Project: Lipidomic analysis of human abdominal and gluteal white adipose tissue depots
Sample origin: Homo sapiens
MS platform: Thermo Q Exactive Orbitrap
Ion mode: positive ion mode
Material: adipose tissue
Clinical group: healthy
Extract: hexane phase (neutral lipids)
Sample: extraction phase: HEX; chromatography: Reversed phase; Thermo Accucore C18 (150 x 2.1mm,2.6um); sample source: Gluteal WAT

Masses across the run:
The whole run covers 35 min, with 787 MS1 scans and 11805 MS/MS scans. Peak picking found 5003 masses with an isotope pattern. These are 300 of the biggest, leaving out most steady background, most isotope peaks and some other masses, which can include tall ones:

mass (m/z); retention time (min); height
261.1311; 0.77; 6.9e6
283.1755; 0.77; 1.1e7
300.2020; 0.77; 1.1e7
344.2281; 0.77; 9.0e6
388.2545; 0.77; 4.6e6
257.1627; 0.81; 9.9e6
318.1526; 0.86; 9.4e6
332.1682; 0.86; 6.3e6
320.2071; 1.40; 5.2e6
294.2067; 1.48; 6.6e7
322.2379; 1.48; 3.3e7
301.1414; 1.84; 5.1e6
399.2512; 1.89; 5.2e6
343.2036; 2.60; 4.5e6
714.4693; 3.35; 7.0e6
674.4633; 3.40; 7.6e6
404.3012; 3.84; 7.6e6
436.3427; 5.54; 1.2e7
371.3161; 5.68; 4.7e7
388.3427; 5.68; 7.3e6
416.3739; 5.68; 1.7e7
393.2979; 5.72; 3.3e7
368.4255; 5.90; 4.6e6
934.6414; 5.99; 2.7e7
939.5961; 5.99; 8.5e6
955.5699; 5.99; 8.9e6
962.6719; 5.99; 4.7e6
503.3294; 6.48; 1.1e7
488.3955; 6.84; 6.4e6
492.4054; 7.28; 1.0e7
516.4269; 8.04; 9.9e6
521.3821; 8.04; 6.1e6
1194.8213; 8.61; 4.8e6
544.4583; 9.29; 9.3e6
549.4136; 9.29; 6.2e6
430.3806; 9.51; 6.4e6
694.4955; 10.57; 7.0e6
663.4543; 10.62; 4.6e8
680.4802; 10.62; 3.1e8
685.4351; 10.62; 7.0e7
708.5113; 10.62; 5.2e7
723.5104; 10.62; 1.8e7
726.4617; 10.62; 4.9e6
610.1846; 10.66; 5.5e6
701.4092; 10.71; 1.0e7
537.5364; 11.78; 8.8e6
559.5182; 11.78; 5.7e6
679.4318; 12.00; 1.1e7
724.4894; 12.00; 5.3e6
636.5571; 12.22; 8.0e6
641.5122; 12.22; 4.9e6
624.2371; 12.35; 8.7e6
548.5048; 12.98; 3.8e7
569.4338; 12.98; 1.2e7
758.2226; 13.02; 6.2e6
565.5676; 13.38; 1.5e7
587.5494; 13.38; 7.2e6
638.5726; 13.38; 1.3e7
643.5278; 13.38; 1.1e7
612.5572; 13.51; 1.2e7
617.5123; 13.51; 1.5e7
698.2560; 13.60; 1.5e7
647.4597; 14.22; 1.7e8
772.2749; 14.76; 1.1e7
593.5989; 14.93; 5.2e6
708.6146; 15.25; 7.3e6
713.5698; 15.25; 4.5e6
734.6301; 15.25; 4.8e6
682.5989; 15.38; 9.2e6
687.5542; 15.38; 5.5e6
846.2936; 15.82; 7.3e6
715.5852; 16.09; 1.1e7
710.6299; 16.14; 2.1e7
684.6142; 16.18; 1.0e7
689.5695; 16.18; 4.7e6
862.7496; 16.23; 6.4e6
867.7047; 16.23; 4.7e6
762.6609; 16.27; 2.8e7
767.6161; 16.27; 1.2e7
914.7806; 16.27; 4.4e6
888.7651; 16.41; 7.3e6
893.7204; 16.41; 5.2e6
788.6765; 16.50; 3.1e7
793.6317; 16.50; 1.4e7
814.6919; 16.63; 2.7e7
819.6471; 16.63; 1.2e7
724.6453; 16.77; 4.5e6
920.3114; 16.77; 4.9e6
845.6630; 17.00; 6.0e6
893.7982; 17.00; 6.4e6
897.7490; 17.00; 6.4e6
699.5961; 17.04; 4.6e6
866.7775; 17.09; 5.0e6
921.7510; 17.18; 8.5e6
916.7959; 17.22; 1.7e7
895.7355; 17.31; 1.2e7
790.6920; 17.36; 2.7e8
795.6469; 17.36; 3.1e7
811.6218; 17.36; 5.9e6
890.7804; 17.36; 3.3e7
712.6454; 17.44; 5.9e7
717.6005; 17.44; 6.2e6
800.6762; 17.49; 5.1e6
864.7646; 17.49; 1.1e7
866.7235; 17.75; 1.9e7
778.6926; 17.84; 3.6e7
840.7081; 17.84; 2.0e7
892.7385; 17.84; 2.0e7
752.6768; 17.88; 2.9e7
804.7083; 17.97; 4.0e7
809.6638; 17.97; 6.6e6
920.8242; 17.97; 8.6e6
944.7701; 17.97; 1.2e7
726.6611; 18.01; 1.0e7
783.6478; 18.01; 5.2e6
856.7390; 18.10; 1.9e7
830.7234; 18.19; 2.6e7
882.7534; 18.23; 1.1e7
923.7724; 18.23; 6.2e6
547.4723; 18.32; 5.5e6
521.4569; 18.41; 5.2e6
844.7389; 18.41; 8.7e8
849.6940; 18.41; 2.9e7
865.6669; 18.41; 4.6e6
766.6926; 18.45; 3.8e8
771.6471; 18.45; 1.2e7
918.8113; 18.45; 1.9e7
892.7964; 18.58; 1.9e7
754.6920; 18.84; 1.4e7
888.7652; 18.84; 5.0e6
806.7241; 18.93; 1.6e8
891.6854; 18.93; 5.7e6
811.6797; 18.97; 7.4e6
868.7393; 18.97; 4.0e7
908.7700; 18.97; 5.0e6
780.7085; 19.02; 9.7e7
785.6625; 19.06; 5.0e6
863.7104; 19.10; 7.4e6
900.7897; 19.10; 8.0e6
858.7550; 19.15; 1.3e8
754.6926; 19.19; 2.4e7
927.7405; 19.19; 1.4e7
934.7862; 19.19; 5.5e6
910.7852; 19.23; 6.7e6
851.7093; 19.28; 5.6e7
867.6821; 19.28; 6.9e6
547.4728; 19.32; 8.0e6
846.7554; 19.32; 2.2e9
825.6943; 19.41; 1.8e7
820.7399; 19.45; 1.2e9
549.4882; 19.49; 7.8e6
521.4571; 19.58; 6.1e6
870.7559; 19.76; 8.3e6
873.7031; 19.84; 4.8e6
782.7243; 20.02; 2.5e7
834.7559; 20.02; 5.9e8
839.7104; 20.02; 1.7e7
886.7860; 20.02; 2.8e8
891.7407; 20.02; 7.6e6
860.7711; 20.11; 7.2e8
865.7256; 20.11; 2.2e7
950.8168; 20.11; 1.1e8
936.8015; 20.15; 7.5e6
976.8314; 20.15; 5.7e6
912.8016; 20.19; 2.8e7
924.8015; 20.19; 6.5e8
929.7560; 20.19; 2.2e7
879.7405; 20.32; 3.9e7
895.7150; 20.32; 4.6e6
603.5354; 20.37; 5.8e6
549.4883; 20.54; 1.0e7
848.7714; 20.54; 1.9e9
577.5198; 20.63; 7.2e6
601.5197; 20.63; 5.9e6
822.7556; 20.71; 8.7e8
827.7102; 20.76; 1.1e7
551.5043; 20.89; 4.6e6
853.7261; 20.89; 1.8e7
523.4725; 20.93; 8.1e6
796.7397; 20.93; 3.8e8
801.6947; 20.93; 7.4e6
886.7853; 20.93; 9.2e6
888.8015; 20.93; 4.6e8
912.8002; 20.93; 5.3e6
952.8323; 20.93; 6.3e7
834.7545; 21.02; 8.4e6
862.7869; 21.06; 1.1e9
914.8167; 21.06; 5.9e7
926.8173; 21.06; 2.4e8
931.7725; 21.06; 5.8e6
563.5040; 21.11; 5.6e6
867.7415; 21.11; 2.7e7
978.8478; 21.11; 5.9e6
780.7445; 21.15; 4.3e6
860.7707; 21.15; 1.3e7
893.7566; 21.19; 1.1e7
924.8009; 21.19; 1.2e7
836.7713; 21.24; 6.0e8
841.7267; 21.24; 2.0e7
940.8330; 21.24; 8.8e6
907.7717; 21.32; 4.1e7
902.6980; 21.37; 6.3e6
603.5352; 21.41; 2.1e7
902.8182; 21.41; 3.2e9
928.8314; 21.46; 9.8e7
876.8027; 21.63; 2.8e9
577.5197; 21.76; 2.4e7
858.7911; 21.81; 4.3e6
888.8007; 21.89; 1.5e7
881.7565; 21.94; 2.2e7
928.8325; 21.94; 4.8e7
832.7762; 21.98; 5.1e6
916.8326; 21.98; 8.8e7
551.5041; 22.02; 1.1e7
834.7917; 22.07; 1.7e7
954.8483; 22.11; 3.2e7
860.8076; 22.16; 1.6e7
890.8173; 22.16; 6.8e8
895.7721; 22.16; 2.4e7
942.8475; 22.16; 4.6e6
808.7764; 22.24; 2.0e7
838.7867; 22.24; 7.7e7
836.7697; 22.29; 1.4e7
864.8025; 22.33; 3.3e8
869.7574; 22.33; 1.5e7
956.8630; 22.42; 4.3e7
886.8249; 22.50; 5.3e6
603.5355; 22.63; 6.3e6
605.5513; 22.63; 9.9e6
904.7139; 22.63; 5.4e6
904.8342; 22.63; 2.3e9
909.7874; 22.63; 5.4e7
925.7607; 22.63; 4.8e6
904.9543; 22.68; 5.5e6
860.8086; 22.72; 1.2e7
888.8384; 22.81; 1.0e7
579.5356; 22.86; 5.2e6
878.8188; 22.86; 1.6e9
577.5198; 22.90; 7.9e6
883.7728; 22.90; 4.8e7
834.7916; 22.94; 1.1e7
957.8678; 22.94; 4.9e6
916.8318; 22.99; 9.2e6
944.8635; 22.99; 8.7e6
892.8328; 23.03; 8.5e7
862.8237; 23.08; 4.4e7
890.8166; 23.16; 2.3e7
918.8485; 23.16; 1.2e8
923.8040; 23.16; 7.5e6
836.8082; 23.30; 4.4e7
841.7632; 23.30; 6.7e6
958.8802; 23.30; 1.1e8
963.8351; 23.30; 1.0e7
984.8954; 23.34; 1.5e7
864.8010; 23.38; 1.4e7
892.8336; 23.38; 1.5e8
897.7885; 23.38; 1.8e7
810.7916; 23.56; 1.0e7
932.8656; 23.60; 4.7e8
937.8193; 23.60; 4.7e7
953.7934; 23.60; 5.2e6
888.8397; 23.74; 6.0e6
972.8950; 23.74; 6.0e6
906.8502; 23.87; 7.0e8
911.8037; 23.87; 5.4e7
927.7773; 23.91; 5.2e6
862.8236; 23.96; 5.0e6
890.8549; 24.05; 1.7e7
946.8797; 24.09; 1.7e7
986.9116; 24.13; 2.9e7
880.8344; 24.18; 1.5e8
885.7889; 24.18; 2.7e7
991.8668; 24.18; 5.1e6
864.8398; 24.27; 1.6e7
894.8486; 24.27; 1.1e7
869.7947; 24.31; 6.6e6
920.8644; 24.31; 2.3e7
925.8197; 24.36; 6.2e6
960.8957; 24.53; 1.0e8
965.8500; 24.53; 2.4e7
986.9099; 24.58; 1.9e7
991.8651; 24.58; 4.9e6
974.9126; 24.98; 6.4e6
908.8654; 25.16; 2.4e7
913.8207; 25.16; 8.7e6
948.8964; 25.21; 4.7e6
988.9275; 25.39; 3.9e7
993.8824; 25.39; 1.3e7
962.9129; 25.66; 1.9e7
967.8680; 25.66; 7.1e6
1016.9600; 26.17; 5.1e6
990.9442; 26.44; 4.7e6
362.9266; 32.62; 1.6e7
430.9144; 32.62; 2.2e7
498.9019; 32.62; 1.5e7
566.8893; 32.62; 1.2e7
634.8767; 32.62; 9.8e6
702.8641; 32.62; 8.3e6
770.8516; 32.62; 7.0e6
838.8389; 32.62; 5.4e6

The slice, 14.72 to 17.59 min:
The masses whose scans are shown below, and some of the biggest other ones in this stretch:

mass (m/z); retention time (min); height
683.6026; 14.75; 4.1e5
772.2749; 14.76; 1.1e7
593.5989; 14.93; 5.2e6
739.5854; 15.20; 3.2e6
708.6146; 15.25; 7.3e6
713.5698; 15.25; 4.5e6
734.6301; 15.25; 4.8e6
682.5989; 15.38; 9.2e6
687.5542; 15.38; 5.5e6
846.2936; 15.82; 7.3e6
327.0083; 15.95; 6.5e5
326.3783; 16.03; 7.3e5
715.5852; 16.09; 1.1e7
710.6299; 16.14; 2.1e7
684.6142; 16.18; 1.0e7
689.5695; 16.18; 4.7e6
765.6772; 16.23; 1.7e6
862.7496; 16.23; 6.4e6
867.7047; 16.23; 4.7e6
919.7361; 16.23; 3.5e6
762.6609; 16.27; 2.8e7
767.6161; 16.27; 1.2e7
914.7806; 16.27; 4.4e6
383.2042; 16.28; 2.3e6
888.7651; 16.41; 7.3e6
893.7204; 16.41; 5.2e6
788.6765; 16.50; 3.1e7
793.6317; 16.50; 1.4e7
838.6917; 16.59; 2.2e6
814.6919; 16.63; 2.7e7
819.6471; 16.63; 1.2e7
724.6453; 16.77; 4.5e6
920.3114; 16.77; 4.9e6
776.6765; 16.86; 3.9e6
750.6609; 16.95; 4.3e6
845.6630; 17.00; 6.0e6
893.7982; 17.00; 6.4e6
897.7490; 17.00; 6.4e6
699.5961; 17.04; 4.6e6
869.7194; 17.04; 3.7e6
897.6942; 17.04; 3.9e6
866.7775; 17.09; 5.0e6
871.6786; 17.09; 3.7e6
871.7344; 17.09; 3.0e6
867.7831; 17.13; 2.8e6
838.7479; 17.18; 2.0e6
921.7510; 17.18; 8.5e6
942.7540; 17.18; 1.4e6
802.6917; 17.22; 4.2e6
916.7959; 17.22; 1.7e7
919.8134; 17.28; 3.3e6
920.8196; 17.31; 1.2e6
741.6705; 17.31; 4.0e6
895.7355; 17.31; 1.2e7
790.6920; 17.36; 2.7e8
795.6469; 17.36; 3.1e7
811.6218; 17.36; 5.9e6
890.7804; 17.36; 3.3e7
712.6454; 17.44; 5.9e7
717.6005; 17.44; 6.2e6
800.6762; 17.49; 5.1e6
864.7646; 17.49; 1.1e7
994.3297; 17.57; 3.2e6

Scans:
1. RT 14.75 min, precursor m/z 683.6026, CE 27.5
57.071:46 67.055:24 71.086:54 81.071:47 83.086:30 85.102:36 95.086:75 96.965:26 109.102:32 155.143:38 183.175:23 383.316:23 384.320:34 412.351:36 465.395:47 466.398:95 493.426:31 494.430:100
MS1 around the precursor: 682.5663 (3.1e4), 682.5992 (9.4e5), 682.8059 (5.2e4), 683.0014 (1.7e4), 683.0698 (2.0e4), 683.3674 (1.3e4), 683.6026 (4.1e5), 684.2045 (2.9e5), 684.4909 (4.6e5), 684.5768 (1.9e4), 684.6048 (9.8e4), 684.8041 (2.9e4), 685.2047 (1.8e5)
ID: Ion formula C41H80NO6+; adduct and structure open. What was isolated is the M+1 isotope of that ion. Estimated probability 0.98.

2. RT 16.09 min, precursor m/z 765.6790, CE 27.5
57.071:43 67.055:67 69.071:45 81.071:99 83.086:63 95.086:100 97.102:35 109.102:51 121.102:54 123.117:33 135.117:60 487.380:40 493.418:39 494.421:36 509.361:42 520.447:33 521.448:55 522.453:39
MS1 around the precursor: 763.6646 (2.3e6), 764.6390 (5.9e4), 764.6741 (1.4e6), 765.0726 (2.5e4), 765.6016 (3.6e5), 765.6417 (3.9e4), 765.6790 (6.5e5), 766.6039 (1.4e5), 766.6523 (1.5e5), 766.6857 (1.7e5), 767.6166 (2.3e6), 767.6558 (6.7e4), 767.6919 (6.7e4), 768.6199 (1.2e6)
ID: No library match. No formula scored well. Small ions: 109.102 C8H13+, 97.102 C7H13+, 95.086 C7H11+, 83.086 C6H11+, 81.071 C6H9+, 69.071 C5H9+, 67.055 C5H7+, 57.071 C4H9+.

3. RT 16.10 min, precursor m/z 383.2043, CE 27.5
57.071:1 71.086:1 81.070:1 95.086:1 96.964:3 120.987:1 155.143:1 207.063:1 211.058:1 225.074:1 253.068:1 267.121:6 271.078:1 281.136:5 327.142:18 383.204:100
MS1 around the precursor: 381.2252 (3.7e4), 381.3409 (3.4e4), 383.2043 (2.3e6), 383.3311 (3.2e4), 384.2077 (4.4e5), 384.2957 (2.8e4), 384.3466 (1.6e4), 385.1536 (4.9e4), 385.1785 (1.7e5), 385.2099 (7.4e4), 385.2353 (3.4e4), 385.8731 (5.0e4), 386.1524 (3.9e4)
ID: Likely Tributyl citrate, CCCCOC(=O)CC(O)(CC(=O)OCCCC)C(=O)OCCCC (C18H32O7, [M+Na]+). Estimated probability 0.89.
Ranked candidates for C18H32O7 [M+Na]+:
  Tributyl citrate, CCCCOC(=O)CC(O)(CC(=O)OCCCC)C(=O)OCCCC 89%
  tris(2-methylpropyl) 2-hydroxypropane-1,2,3-tricarboxylate, CC(C)COC(=O)CC(O)(CC(=O)OCC(C)C)C(=O)OCC(C)C 6%
  something else 5%
Fragment ions:
  383.204 = C18H32NaO7+ precursor
  327.142 = C14H24NaO7+ (loss of C4H8)
  281.136 = C13H22NaO5+
  267.121 = C12H20NaO5+
  207.063 = C9H12NaO4+
  95.086 = C7H11+
  81.070 = C6H9+
  71.086 = C5H11+

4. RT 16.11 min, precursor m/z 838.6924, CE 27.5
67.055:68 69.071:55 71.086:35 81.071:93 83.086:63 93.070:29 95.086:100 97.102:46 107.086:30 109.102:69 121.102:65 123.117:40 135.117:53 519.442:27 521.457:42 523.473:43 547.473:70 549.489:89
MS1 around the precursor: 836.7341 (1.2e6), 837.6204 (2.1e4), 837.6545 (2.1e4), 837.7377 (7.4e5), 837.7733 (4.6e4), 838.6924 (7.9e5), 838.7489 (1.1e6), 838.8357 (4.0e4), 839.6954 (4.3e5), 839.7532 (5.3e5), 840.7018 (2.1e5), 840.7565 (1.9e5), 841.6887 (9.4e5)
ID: Likely formula C53H88O6 ([M+NH4]+, ion C53H92NO6+). This scan alone may not settle the call. Estimated probability 0.77. The spectrum may be mixed.
Fragment ions:
  549.489 = C35H65O4+
  547.473 = C35H63O4+
  523.473 = C33H63O4+
  521.457 = C33H61O4+
  519.442 = C33H59O4+
  109.102 = C8H13+
  107.086 = C8H11+
  97.102 = C7H13+
  95.086 = C7H11+
  93.070 = C7H9+
  83.086 = C6H11+
  81.071 = C6H9+
  71.086 = C5H11+
  69.071 = C5H9+
  67.055 = C5H7+

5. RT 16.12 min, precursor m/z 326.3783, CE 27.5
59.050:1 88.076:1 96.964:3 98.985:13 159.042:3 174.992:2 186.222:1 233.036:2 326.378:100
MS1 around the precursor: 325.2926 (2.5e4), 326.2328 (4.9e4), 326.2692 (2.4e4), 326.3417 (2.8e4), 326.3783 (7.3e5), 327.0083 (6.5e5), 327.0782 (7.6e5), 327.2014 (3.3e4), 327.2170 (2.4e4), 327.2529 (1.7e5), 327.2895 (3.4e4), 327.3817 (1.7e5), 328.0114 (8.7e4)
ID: Best ion formula, uncertain: C22H48N+.

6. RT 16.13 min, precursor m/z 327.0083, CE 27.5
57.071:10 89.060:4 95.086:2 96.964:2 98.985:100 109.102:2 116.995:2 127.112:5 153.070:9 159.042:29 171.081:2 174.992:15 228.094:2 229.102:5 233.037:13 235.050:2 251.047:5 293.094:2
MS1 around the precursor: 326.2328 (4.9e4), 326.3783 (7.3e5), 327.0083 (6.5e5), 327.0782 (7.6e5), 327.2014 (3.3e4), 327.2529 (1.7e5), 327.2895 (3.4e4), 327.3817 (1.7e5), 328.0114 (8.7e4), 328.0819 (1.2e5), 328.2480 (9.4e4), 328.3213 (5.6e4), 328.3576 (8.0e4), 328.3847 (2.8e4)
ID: Best ion formula, uncertain: C9H19Cl3O4P+. The spectrum may be mixed.

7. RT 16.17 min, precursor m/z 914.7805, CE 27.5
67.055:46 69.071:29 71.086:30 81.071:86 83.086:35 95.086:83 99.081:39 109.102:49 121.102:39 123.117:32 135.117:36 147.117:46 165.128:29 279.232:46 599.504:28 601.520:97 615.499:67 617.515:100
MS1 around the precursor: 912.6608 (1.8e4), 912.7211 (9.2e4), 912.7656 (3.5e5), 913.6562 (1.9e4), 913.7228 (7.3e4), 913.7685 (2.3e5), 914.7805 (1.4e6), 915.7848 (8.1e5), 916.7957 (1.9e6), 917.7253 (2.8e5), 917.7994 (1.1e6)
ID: Best ion formula, uncertain: C57H104NO7+.
Fragment ions:
  617.515 = C39H69O5+
  615.499 = C39H67O5+
  601.520 = C39H69O4+
  599.504 = C39H67O4+
  279.232 = C18H31O2+
  165.128 = C11H17O+
  147.117 = C11H15+
  109.102 = C8H13+
  99.081 = C6H11O+
  95.086 = C7H11+
  83.086 = C6H11+
  81.071 = C6H9+
  71.086 = C5H11+
  69.071 = C5H9+
  67.055 = C5H7+

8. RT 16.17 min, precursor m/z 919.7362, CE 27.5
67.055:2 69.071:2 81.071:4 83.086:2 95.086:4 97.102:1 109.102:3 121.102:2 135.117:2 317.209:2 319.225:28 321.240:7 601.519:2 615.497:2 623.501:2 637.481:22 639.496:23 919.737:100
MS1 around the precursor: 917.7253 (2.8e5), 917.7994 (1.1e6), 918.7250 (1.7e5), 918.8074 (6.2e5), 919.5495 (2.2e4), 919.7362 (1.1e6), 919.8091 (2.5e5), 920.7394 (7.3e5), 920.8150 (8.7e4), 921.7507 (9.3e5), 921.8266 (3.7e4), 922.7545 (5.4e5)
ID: Best ion formula, uncertain: C57H100NaO7+.
Fragment ions:
  919.737 = C57H100NaO7+ precursor
  639.496 = C39H68NaO5+
  637.481 = C39H66NaO5+
  615.497 = C37H68NaO5+
  601.519 = C37H70NaO4+
  321.240 = C18H34NaO3+
  319.225 = C18H32NaO3+
  317.209 = C18H30NaO3+
  109.102 = C8H13+
  97.102 = C7H13+
  95.086 = C7H11+
  83.086 = C6H11+
  81.071 = C6H9+
  69.071 = C5H9+
  67.055 = C5H7+

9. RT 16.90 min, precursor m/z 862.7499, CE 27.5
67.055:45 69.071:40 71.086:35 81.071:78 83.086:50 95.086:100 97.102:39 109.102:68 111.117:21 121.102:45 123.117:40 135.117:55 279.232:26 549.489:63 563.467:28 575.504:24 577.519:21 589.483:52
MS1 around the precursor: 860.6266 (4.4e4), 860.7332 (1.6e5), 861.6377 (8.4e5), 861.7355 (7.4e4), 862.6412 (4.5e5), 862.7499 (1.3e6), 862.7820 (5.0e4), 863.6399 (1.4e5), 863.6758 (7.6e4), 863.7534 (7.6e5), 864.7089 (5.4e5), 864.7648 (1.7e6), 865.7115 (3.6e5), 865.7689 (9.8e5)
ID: Best ion formula, uncertain: C53H100NO7+.
Fragment ions:
  589.483 = C37H65O5+
  577.519 = C37H69O4+
  575.504 = C37H67O4+
  549.489 = C35H65O4+
  279.232 = C18H31O2+
  111.117 = C8H15+
  109.102 = C8H13+
  97.102 = C7H13+
  95.086 = C7H11+
  83.086 = C6H11+
  81.071 = C6H9+
  71.086 = C5H11+
  69.071 = C5H9+
  67.055 = C5H7+

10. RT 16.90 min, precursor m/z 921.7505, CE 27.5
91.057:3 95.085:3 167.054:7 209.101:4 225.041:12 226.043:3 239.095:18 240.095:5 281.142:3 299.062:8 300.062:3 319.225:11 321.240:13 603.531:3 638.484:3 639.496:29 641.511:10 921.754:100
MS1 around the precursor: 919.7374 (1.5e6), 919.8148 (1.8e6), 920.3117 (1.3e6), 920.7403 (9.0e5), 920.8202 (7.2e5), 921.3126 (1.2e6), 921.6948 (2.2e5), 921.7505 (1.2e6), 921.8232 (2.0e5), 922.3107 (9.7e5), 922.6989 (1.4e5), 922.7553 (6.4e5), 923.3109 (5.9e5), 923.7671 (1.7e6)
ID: Best ion formula, uncertain: C57H102NaO7+. This scan alone may not settle the call. The spectrum may be mixed.

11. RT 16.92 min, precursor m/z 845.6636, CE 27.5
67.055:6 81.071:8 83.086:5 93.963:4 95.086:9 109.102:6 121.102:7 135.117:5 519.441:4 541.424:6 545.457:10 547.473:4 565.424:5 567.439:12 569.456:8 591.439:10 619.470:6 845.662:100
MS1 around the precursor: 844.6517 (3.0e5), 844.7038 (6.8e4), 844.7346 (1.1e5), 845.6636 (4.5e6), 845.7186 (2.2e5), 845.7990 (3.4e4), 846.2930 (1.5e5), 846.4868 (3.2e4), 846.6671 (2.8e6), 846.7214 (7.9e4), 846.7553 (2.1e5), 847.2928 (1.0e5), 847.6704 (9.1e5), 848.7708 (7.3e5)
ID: Best ion formula, uncertain: C53H90NaO6+.
Fragment ions:
  845.662 = C53H90NaO6+ precursor
  619.470 = C39H64NaO4+
  591.439 = C37H60NaO4+
  569.456 = C35H62NaO4+
  567.439 = C35H60NaO4+
  565.424 = C35H58NaO4+
  541.424 = C33H58NaO4+
  109.102 = C8H13+
  95.086 = C7H11+
  83.086 = C6H11+
  81.071 = C6H9+
  67.055 = C5H7+

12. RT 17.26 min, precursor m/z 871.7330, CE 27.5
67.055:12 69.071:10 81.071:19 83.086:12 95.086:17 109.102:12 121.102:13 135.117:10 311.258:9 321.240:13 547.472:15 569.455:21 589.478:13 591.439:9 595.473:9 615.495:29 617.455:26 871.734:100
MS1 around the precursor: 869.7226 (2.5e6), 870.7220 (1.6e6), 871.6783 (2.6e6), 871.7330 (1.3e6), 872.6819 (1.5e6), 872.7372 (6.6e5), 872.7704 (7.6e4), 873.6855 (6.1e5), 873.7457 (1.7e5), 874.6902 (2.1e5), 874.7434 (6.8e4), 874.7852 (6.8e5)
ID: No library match. No formula scored well. Small ions: 109.102 C8H13+, 95.086 C7H11+, 83.086 C6H11+, 81.071 C6H9+, 69.071 C5H9+, 67.055 C5H7+. The spectrum may be mixed.

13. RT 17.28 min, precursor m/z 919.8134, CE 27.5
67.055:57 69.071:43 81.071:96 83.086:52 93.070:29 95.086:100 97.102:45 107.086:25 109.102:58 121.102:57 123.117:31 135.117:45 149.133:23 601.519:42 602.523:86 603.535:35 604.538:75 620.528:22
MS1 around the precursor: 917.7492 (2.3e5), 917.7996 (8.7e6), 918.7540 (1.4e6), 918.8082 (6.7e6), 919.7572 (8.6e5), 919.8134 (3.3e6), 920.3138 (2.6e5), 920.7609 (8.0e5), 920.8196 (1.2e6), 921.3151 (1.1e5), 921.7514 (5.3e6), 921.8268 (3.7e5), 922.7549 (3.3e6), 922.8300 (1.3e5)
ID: Best ion formula, uncertain: C57H108NO7+. What was isolated is the M+1 isotope of that ion. Estimated probability 0.76.

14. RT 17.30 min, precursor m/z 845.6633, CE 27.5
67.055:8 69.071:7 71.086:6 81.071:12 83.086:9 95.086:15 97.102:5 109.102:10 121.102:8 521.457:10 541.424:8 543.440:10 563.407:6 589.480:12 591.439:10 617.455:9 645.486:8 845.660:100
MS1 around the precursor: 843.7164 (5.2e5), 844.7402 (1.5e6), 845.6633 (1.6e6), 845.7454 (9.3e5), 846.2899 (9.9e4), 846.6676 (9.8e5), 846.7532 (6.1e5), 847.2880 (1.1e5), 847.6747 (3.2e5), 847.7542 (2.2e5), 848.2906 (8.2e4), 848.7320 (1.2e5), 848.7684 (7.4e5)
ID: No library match. No formula scored well. Small ions: 109.102 C8H13+, 97.102 C7H13+, 95.086 C7H11+, 83.086 C6H11+, 81.071 C6H9+, 71.086 C5H11+, 69.071 C5H9+, 67.055 C5H7+.

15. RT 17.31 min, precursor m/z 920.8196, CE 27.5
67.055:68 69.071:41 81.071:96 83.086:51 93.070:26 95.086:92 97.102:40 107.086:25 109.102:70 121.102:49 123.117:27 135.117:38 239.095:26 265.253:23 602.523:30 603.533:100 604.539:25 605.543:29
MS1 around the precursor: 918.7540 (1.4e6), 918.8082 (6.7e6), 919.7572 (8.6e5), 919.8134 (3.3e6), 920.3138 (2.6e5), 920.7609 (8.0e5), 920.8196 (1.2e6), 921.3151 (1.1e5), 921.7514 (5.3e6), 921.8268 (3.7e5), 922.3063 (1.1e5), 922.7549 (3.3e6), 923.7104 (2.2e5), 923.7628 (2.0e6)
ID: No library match. No formula scored well. Small ions: 109.102 C8H13+, 107.086 C8H11+, 97.102 C7H13+, 95.086 C7H11+, 93.070 C7H9+, 83.086 C6H11+, 81.071 C6H9+, 69.071 C5H9+, 67.055 C5H7+.

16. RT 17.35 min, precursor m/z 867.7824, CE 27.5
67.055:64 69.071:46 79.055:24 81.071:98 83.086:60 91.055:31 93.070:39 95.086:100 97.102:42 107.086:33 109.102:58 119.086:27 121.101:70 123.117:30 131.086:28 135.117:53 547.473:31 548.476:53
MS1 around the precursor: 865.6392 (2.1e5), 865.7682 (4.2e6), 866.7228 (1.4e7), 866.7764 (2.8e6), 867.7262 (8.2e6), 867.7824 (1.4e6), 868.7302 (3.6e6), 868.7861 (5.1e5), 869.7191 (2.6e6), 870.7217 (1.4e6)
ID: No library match. No formula scored well. Small ions: 131.086 C10H11+, 119.086 C9H11+, 109.102 C8H13+, 107.086 C8H11+, 97.102 C7H13+, 95.086 C7H11+, 93.070 C7H9+, 91.055 C7H7+, 83.086 C6H11+, 81.071 C6H9+, 79.055 C6H7+, 69.071 C5H9+, 67.055 C5H7+. Commonly read as 91.055 (benzyl or tropylium), though other structures fit. The spectrum may be mixed.

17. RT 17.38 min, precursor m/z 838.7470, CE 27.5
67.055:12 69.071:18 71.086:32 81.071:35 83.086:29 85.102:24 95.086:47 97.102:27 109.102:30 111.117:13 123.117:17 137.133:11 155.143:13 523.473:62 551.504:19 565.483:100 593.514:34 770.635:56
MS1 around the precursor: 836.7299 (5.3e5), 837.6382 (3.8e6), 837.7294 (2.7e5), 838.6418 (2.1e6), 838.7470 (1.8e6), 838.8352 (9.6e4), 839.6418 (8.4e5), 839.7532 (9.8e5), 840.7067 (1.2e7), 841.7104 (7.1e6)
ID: Best ion formula, uncertain: C51H100NO7+. The spectrum may be mixed.
Fragment ions:
  593.514 = C37H69O5+
  565.483 = C35H65O5+
  551.504 = C35H67O4+
  523.473 = C33H63O4+
  155.143 = C10H19O+
  137.133 = C10H17+
  111.117 = C8H15+
  109.102 = C8H13+
  97.102 = C7H13+
  95.086 = C7H11+
  85.102 = C6H13+
  83.086 = C6H11+
  81.071 = C6H9+
  71.086 = C5H11+
  69.071 = C5H9+
  67.055 = C5H7+

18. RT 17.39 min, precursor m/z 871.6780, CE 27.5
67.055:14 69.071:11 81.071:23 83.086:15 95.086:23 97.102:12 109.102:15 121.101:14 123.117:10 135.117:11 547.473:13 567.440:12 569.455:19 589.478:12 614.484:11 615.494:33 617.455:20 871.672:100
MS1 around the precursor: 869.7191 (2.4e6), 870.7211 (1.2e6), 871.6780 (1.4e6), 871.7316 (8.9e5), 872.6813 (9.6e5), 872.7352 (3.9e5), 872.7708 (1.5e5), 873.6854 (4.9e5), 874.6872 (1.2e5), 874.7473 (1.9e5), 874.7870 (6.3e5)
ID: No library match. No formula scored well. Small ions: 109.102 C8H13+, 97.102 C7H13+, 95.086 C7H11+, 83.086 C6H11+, 81.071 C6H9+, 69.071 C5H9+, 67.055 C5H7+.

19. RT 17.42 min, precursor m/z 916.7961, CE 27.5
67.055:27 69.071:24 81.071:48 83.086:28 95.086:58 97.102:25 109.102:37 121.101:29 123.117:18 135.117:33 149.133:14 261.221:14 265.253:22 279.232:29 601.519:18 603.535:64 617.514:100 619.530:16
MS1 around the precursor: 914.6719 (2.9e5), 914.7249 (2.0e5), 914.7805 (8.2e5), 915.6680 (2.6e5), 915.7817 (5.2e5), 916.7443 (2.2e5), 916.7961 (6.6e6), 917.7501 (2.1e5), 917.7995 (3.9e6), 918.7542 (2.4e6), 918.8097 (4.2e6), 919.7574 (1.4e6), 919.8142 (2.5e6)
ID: Best ion formula, uncertain: C57H106NO7+.
Fragment ions:
  619.530 = C39H71O5+
  617.514 = C39H69O5+
  603.535 = C39H71O4+
  601.519 = C39H69O4+
  279.232 = C18H31O2+
  265.253 = C18H33O+
  261.221 = C18H29O+
  109.102 = C8H13+
  97.102 = C7H13+
  95.086 = C7H11+
  83.086 = C6H11+
  81.071 = C6H9+
  69.071 = C5H9+
  67.055 = C5H7+

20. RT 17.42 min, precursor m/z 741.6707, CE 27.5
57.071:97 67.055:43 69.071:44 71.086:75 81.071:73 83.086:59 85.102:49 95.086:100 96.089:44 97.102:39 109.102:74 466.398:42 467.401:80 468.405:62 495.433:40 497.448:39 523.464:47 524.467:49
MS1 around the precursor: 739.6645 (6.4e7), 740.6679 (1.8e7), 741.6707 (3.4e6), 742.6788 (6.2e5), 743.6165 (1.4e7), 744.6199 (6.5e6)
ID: Best ion formula, uncertain: C44H89N2O6+. Another ion of the same compound would help confirm this. Estimated probability 0.61.
Fragment ions:
  109.102 = C8H13+
  97.102 = C7H13+
  95.086 = C7H11+
  85.102 = C6H13+
  83.086 = C6H11+
  81.071 = C6H9+
  71.086 = C5H11+
  69.071 = C5H9+
  67.055 = C5H7+
  57.071 = C4H9+

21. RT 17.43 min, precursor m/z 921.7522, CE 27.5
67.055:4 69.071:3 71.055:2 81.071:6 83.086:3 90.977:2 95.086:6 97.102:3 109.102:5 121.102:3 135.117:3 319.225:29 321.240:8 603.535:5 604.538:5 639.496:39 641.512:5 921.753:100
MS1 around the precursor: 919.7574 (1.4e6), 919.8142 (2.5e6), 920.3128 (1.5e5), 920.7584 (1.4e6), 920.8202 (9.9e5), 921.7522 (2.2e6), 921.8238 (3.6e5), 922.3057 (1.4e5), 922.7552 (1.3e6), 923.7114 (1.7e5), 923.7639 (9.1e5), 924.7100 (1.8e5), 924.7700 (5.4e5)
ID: Best ion formula, uncertain: C57H102NaO7+.
Fragment ions:
  921.753 = C57H102NaO7+ precursor
  641.512 = C39H70NaO5+
  639.496 = C39H68NaO5+
  321.240 = C18H34NaO3+
  319.225 = C18H32NaO3+
  109.102 = C8H13+
  97.102 = C7H13+
  95.086 = C7H11+
  83.086 = C6H11+
  81.071 = C6H9+
  69.071 = C5H9+
  67.055 = C5H7+

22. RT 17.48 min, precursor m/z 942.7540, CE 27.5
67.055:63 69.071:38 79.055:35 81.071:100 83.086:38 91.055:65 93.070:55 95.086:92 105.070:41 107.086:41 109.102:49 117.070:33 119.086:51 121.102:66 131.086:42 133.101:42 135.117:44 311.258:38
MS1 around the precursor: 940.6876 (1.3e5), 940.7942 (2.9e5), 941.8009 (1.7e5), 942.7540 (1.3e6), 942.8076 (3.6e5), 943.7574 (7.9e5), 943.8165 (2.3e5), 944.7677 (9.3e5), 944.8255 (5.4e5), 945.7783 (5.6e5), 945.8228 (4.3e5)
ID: Likely formula C61H96O6 ([M+NH4]+, ion C61H100NO6+). Estimated probability 0.98.
Fragment ions:
  133.101 = C10H13+
  131.086 = C10H11+
  119.086 = C9H11+
  117.070 = C9H9+
  109.102 = C8H13+
  107.086 = C8H11+
  105.070 = C8H9+
  95.086 = C7H11+
  93.070 = C7H9+
  91.055 = C7H7+
  83.086 = C6H11+
  81.071 = C6H9+
  79.055 = C6H7+
  69.071 = C5H9+
  67.055 = C5H7+

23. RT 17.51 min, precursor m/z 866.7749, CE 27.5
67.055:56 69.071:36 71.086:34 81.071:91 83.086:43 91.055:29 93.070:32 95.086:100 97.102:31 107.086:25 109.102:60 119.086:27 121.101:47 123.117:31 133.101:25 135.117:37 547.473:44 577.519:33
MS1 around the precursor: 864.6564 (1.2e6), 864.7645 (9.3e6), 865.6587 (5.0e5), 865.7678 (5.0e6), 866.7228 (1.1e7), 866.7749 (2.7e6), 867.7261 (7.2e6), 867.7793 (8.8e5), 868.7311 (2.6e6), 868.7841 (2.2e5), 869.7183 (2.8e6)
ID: Best ion formula, uncertain: C53H102NO7+. The spectrum may be mixed.

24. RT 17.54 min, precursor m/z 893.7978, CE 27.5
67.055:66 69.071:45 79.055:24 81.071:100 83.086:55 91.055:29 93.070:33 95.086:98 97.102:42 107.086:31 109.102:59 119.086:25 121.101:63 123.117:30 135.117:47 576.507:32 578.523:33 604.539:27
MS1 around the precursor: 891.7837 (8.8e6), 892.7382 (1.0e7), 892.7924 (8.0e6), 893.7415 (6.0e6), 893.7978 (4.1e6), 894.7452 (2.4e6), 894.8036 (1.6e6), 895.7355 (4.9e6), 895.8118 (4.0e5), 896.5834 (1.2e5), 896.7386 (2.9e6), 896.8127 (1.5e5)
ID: Best ion formula, uncertain: C55H106NO7+. The spectrum may be mixed.

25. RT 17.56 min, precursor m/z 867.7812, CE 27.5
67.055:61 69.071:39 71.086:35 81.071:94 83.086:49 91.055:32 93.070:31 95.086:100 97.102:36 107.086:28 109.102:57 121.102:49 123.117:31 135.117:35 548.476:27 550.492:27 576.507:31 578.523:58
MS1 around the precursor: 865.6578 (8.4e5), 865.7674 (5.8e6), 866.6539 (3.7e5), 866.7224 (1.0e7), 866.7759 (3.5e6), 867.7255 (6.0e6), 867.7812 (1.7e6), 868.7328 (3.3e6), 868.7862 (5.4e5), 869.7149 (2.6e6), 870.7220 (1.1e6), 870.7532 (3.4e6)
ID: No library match. No formula scored well. Small ions: 109.102 C8H13+, 107.086 C8H11+, 97.102 C7H13+, 95.086 C7H11+, 93.070 C7H9+, 91.055 C7H7+, 83.086 C6H11+, 81.071 C6H9+, 71.086 C5H11+, 69.071 C5H9+, 67.055 C5H7+. Commonly read as 91.055 (benzyl or tropylium), though other structures fit. The spectrum may be mixed.

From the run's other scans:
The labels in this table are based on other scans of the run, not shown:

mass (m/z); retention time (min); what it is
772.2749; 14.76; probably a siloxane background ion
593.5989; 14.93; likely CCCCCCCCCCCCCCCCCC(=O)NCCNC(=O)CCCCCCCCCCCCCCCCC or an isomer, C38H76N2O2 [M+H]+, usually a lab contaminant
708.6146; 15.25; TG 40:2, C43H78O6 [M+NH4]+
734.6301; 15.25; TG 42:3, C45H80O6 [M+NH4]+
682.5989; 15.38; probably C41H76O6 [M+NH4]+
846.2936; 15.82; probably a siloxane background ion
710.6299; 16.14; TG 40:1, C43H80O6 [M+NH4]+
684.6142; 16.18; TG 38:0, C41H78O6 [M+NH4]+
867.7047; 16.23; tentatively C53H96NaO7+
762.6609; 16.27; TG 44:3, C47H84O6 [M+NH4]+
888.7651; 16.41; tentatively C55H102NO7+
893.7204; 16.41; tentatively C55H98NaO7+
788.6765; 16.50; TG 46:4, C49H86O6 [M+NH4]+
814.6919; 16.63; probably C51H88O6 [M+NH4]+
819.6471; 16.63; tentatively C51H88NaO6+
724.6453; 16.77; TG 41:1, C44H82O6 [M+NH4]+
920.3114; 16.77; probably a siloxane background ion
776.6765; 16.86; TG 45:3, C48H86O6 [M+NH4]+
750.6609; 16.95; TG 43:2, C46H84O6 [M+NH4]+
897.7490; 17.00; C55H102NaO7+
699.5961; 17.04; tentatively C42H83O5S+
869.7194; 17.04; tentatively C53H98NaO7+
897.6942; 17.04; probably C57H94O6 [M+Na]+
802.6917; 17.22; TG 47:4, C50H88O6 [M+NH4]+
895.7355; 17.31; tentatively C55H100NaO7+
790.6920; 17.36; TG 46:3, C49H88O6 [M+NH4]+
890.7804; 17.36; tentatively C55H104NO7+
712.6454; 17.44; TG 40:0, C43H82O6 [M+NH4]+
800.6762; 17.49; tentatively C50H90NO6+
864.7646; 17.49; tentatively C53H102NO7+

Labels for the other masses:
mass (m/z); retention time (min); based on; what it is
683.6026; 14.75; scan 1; perhaps an isotope peak of C41H80NO6+
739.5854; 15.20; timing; probably [M+Na]+ of the molecule that gives 734.6301 (TG 42:3)
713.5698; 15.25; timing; probably [M+Na]+ of the molecule that gives 708.6146 (TG 40:2)
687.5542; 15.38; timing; probably [M+Na]+ of the molecule that gives 682.5989 (C41H76O6)
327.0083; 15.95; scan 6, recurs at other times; tentatively C9H19Cl3O4P+ (the spectrum may be mixed) (perhaps background, or a peak's tail)
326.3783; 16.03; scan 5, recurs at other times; tentatively C22H48N+ (perhaps background, or a peak's tail)
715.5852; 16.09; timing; probably [M+Na]+ of the molecule that gives 710.6299 (TG 40:1)
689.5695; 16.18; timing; probably [M+Na]+ of the molecule that gives 684.6142 (TG 38:0)
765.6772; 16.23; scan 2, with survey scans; probably an isotope peak of 762.6609
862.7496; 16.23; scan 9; tentatively C53H100NO7+
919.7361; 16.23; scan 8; tentatively C57H100NaO7+
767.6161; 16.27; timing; probably [M+Na]+ of the molecule that gives 762.6609 (TG 44:3)
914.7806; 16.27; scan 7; tentatively C57H104NO7+
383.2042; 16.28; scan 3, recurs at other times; likely Tributyl citrate, C18H32O7 [M+Na]+, usually a lab contaminant (perhaps background, or a peak's tail)
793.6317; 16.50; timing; probably [M+Na]+ of the molecule that gives 788.6765 (TG 46:4)
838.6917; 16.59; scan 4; probably C53H88O6 [M+NH4]+ (the spectrum may be mixed)
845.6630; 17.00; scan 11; tentatively C53H90NaO6+
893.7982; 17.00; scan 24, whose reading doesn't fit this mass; unlabelled
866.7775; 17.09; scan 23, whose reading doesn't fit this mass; unlabelled
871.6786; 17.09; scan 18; unlabelled
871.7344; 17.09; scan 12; unlabelled
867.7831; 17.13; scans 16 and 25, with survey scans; probably an isotope peak of 866.7775
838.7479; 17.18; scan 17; tentatively C51H100NO7+ (the spectrum may be mixed)
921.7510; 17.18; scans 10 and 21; tentatively C57H102NaO7+ (the spectrum may be mixed)
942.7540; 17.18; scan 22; probably C61H96O6 [M+NH4]+
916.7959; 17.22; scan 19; tentatively C57H106NO7+
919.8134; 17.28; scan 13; perhaps an isotope peak of C57H108NO7+
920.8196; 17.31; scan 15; unlabelled
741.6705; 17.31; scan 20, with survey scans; probably an isotope peak of 738.6612, and not the ion that its scan alone suggests
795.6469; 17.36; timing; probably [M+Na]+ of the molecule that gives 790.6920 (TG 46:3)
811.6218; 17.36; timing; probably [M+K]+ of the molecule that gives 790.6920 (TG 46:3)
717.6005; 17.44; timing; probably [M+Na]+ of the molecule that gives 712.6454 (TG 40:0)
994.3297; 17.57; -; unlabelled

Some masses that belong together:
- At 15.25 min, 2 masses probably come from one molecule, TG 40:2 (C43H78O6): 708.6146 [M+NH4]+ and 713.5698 [M+Na]+.
- At 15.25 min, 2 masses probably come from one molecule, TG 42:3 (C45H80O6): 734.6301 [M+NH4]+ and 739.5854 [M+Na]+.
- At 15.38 min, 2 masses probably come from one molecule, C41H76O6: 682.5989 [M+NH4]+ and 687.5542 [M+Na]+.
- At 16.14 min, 2 masses probably come from one molecule, TG 40:1 (C43H80O6): 710.6299 [M+NH4]+ and 715.5852 [M+Na]+.
- At 16.18 min, 2 masses probably come from one molecule, TG 38:0 (C41H78O6): 684.6142 [M+NH4]+ and 689.5695 [M+Na]+.
- At 16.27 min, 2 masses probably come from one molecule, TG 44:3 (C47H84O6): 762.6609 [M+NH4]+ and 767.6161 [M+Na]+.
- At 16.50 min, 2 masses probably come from one molecule, TG 46:4 (C49H86O6): 788.6765 [M+NH4]+ and 793.6317 [M+Na]+.
- At 17.36 min, 3 masses probably come from one molecule, TG 46:3 (C49H88O6): 790.6920 [M+NH4]+, 795.6469 [M+Na]+ and 811.6218 [M+K]+.
- At 17.44 min, 2 masses probably come from one molecule, TG 40:0 (C43H82O6): 712.6454 [M+NH4]+ and 717.6005 [M+Na]+.